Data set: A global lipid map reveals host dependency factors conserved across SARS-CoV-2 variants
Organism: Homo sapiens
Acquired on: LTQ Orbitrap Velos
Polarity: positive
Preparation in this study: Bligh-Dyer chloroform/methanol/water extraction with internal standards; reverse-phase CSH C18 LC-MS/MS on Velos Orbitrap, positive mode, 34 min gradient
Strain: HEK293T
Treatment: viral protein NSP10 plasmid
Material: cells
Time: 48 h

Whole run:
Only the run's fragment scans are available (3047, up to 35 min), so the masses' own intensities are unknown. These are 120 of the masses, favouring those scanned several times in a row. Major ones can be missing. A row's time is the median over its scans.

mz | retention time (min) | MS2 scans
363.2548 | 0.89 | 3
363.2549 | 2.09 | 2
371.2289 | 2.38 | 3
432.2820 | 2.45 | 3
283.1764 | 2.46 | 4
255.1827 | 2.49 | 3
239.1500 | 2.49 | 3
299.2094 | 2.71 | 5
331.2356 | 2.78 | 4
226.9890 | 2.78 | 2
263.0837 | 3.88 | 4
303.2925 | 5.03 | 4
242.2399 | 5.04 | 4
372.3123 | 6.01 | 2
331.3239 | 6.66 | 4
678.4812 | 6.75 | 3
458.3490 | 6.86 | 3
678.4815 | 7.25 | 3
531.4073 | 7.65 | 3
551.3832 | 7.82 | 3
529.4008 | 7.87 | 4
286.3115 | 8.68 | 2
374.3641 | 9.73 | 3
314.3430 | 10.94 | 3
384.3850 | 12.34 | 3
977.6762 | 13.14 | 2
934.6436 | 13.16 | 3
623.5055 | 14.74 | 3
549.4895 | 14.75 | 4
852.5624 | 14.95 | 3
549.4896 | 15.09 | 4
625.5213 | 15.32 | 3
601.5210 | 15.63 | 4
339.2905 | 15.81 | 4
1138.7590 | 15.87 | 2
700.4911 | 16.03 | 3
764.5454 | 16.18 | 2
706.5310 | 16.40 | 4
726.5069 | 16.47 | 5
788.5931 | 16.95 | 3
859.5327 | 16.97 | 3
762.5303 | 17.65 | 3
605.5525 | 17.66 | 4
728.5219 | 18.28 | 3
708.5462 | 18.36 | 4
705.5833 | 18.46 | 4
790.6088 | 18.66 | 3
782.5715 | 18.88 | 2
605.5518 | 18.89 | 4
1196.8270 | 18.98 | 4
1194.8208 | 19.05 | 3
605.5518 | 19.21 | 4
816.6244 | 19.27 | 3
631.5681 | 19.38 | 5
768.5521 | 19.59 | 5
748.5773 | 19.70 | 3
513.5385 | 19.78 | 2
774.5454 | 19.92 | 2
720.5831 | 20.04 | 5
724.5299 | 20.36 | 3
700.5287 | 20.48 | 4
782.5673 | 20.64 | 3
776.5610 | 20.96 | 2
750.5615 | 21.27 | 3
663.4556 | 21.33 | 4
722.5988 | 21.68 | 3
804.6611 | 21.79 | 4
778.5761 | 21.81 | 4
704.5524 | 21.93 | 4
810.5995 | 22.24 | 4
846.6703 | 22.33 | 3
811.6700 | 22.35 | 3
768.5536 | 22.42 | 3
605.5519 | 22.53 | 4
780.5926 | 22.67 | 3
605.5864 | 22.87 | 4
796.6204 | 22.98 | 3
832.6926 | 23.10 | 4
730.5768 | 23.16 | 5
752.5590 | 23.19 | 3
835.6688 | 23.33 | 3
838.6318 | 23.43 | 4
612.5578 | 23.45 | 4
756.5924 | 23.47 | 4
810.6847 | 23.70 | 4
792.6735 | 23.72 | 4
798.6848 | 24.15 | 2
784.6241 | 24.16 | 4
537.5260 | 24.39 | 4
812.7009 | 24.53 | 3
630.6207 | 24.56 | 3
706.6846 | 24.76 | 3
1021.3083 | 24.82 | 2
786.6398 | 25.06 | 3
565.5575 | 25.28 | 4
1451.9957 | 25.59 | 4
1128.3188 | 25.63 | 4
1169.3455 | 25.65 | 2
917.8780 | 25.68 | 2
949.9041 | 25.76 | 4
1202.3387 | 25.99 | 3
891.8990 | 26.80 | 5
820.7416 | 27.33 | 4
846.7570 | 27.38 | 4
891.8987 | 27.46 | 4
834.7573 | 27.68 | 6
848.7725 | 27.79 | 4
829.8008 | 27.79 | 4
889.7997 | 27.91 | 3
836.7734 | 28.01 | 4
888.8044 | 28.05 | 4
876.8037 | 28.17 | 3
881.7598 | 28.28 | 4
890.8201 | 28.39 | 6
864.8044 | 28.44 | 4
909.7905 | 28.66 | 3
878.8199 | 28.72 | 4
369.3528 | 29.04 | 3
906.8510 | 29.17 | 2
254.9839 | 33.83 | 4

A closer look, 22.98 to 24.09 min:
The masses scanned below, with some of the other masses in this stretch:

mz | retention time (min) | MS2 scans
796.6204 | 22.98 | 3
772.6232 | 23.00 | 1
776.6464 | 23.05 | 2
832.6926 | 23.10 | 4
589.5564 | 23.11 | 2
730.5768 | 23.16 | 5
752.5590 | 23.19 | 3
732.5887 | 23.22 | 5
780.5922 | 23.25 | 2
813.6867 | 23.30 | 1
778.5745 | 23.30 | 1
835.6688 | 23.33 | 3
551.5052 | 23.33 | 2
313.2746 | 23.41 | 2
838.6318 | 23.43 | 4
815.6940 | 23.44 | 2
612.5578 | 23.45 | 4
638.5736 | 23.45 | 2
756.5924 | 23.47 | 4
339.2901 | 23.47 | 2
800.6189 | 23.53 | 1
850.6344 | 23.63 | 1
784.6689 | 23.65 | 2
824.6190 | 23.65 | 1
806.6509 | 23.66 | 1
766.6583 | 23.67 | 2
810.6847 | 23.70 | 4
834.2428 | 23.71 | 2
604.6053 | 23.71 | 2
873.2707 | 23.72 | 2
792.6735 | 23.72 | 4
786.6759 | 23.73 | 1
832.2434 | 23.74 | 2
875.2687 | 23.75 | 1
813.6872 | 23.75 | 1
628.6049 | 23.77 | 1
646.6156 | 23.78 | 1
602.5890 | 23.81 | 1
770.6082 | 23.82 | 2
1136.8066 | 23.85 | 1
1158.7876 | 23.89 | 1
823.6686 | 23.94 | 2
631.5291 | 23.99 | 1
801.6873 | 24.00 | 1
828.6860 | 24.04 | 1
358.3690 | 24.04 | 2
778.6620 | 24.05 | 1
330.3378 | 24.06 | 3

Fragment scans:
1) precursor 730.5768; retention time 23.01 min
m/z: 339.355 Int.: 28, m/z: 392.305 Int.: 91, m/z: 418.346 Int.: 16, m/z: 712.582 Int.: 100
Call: Ion formula probably C41H81NO7P+. Some main peaks are unassigned, so the spectrum may be mixed.

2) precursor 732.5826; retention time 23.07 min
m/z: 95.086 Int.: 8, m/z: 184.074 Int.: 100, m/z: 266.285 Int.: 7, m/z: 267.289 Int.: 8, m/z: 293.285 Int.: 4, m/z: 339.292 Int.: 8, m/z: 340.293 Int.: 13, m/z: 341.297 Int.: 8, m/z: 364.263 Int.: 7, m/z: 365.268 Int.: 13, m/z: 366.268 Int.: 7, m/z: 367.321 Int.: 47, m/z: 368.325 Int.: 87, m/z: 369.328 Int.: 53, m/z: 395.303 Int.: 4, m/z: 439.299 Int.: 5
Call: Ion formula probably C41H81NO7P+. The selected precursor is its M+2 isotope peak. Confidence 0.53.

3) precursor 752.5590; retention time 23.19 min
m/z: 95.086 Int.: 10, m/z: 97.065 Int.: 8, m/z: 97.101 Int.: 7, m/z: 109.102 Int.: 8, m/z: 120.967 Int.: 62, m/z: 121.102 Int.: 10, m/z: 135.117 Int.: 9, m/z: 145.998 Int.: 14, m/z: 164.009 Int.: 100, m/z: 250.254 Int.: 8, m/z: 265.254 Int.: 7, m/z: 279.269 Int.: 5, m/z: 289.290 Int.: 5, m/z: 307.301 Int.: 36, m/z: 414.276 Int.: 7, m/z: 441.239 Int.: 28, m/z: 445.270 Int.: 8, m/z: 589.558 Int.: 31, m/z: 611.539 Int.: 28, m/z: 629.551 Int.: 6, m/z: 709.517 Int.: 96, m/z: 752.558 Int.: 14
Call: Neutral losses: C2H8NO4P to 611.539. C41H80NNaO7P+; most likely C41H80NO7P as [M+Na]+. No structure assigned. This scan alone may not settle the call. Confidence 0.74.

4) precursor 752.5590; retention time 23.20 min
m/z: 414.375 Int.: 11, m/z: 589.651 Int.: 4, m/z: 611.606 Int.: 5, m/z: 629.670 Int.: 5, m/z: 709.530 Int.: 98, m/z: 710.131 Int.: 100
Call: Ion formula probably C41H80NNaO7P+. This scan alone may not settle the call. Some main peaks are unassigned, so the spectrum may be mixed.

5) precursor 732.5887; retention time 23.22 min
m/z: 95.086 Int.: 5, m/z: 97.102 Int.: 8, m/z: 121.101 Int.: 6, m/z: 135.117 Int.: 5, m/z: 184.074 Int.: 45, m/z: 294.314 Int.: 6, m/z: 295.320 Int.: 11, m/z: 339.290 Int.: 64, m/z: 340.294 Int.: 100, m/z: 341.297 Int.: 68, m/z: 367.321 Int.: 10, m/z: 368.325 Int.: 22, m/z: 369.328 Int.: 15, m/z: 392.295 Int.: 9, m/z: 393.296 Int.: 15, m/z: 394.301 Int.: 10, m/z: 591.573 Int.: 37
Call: Ion formula probably C41H83NO7P+. Confidence 0.81. Likely class: Glycerophospholipids.

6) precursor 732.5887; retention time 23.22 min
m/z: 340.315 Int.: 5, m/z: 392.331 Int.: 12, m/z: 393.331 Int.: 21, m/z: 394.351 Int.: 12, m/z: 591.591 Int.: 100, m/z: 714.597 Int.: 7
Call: Ion formula probably C41H83NO7P+. This scan alone may not settle the call.

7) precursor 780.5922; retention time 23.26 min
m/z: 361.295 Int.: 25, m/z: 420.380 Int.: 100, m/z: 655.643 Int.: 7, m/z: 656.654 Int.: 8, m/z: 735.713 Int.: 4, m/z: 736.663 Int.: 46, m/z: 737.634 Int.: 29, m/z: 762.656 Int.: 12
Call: Ion formula probably C45H83NO7P+.

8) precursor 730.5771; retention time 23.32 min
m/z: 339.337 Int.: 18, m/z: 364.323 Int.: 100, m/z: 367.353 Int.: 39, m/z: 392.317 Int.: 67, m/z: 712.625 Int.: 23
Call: Comes out with scan 3, and the two masses fit one molecule, C41H80NO7P, as [M+Na]+ there and [M+H]+ here. The ion is then C41H81NO7P+.

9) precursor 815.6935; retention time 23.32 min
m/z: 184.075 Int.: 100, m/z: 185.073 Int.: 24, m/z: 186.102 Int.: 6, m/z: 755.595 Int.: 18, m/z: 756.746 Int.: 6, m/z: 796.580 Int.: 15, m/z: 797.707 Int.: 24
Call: Ion formula probably C47H94N2O6P+. The selected precursor is its M+2 isotope peak.

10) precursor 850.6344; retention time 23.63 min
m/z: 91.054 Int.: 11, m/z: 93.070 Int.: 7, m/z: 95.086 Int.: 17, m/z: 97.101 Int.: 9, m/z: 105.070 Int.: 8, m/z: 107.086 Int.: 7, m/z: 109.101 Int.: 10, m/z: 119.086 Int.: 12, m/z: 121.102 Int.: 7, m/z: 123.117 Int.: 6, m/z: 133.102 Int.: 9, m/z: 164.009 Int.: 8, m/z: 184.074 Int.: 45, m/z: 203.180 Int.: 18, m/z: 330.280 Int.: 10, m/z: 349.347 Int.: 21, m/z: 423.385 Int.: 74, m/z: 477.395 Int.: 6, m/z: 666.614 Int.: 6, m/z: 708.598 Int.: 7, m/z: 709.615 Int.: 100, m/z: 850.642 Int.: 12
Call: Composition C49H89NO8P+; not identified further. Confidence 0.99. Likely class: Glycerophospholipids.

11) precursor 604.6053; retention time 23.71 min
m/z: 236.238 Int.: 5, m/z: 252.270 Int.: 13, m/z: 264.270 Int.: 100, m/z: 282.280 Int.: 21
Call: Composition C40H78NO2+; not identified further. Confidence 1.00. Likely class: Sphingolipids.

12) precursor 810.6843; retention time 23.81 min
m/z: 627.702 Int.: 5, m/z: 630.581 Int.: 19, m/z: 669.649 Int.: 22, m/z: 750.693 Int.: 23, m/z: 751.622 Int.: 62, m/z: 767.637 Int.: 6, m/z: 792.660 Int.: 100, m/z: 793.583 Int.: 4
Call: Ion formula probably C48H92NO8+. This scan alone may not settle the call. Some main peaks are unassigned, so the spectrum may be mixed.

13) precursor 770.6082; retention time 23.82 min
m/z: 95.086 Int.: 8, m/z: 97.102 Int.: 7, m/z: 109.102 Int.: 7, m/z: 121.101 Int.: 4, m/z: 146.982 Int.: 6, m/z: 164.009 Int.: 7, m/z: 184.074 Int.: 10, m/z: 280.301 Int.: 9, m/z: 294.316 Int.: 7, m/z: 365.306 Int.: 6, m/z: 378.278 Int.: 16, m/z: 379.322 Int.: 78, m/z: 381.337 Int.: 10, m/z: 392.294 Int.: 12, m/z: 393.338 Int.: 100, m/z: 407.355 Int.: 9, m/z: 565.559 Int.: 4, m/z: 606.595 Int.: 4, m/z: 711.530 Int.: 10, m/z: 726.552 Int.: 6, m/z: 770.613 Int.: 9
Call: C44H85NO7P+; most likely C44H84NO7P as [M+H]+. No structure assigned. Confidence 0.97. Likely class: Glycerophospholipids.

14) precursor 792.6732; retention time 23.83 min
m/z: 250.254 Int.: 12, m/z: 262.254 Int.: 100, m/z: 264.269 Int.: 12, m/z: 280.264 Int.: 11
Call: A weak lead: HexCer 42:2;O2, C48H91NO8, [M+H-H2O]+. Confidence 0.61.

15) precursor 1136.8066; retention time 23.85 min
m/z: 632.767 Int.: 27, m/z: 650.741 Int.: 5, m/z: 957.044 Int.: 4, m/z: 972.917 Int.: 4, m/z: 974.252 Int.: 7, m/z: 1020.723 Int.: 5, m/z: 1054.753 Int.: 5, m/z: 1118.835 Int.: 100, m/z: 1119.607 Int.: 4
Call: Ion formula probably C60H114NO18+. This scan alone may not settle the call. Some main peaks are unassigned, so the spectrum may be mixed.

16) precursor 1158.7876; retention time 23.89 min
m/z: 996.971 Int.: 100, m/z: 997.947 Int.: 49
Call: Ion formula probably C60H113NNaO18+. This ion alone may not settle the call.

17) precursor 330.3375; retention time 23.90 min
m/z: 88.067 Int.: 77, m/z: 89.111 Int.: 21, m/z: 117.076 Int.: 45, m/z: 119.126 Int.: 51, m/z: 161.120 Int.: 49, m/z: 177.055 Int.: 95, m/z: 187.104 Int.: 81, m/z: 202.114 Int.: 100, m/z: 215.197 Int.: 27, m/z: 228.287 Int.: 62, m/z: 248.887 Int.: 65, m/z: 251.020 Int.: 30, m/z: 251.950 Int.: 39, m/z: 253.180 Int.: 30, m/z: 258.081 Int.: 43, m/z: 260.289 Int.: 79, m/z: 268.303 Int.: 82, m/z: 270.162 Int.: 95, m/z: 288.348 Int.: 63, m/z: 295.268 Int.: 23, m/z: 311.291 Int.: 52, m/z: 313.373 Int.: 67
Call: Ion formula probably C20H44NO2+. Some main peaks are unassigned, so the spectrum may be mixed.

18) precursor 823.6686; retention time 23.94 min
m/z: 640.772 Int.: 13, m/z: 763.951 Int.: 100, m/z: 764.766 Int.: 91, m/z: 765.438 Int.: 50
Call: Composition C46H93N2NaO6P+; not identified further. This scan alone may not settle the call. Some main peaks are unassigned, so the spectrum may be mixed.

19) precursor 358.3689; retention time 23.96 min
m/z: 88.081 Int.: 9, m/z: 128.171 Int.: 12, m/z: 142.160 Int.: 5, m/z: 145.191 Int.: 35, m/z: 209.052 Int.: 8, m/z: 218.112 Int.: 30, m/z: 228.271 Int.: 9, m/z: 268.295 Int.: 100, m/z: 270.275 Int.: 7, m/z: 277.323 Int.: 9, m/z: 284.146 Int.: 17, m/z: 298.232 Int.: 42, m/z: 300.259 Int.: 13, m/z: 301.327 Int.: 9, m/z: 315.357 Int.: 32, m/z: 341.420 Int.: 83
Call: Composition C22H48NO2+; not identified further.

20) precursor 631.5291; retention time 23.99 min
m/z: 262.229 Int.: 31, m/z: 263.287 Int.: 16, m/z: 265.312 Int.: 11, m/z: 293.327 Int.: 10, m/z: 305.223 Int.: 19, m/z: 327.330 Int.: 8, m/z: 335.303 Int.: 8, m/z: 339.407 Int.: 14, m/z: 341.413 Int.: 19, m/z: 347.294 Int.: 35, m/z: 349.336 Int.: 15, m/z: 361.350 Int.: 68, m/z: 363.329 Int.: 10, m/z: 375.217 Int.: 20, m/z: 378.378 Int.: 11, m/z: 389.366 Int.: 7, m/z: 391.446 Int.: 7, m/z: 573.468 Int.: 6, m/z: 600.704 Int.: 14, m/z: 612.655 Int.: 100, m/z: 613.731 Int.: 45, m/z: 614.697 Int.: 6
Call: Ion formula probably C38H72NaO5+. This ion alone may not settle the call.

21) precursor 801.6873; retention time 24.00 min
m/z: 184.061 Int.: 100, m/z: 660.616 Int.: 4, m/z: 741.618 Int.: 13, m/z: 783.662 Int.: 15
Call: Ion formula probably C46H94N2O6P+. This scan alone may not settle the call.

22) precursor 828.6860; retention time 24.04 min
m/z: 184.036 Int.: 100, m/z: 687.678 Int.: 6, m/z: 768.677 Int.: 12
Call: Ion formula probably C48H95NO7P+. This scan alone may not settle the call.

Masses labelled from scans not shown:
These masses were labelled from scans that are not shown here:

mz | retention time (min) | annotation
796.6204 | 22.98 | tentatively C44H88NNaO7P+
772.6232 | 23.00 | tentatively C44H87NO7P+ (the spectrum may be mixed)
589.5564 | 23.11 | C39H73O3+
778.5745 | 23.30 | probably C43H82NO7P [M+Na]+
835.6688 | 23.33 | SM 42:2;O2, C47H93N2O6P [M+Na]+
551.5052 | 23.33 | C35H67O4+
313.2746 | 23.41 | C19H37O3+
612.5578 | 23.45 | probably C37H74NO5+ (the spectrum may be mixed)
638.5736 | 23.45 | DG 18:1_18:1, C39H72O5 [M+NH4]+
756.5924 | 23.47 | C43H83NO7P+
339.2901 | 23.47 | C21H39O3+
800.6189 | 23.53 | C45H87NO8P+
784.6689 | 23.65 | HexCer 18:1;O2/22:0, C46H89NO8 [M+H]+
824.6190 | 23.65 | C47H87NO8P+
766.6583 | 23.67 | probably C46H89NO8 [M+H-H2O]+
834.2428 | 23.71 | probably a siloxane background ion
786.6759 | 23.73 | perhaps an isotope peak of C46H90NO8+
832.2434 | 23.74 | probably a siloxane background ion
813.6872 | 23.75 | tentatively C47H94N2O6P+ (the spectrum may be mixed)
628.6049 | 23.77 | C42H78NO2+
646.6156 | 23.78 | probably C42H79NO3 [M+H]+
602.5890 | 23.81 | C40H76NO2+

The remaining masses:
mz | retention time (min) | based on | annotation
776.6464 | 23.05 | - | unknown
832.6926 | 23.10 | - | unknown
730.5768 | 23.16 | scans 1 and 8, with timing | probably [M+H]+ of the molecule that gives 752.5590 (C41H80NO7P)
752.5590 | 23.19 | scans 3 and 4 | probably C41H80NO7P [M+Na]+
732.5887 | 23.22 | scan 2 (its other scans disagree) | perhaps an isotope peak of C41H81NO7P+
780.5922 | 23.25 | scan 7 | tentatively C45H83NO7P+
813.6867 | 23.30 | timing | probably [M+H]+ of the molecule that gives 835.6688 (SM 42:2;O2)
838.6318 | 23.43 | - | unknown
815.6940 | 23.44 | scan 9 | perhaps an isotope peak of C47H94N2O6P+
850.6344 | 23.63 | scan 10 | C49H89NO8P+
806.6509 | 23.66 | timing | probably [M+Na]+ of the molecule that gives 784.6689 (HexCer 18:1;O2/22:0)
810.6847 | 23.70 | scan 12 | tentatively C48H92NO8+ (the spectrum may be mixed)
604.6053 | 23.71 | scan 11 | C40H78NO2+
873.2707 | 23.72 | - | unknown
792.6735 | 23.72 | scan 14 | tentatively HexCer 42:2;O2, C48H91NO8 [M+H-H2O]+
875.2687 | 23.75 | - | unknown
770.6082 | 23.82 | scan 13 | probably C44H84NO7P [M+H]+
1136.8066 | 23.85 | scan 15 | tentatively C60H114NO18+ (the spectrum may be mixed)
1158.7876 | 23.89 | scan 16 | tentatively C60H113NNaO18+
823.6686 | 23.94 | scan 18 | probably C46H93N2NaO6P+ (the spectrum may be mixed)
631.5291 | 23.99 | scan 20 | tentatively C38H72NaO5+
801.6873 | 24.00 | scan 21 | tentatively C46H94N2O6P+
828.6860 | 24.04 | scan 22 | tentatively C48H95NO7P+
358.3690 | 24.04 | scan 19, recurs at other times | probably C22H48NO2+ (perhaps background, or a peak's tail)
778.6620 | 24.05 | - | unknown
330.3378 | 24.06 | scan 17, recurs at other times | tentatively C20H44NO2+ (the spectrum may be mixed) (perhaps background, or a peak's tail)

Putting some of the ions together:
- At 23.19 min, 2 masses probably come from one molecule, C41H80NO7P: 752.5590 [M+Na]+ and 730.5768 [M+H]+.
- At 23.33 min, 2 masses probably come from one molecule, SM 42:2;O2 (C47H93N2O6P): 835.6688 [M+Na]+ and 813.6867 [M+H]+.
- At 23.65 min, 2 masses probably come from one molecule, HexCer 18:1;O2/22:0 (C46H89NO8): 784.6689 [M+H]+ and 806.6509 [M+Na]+.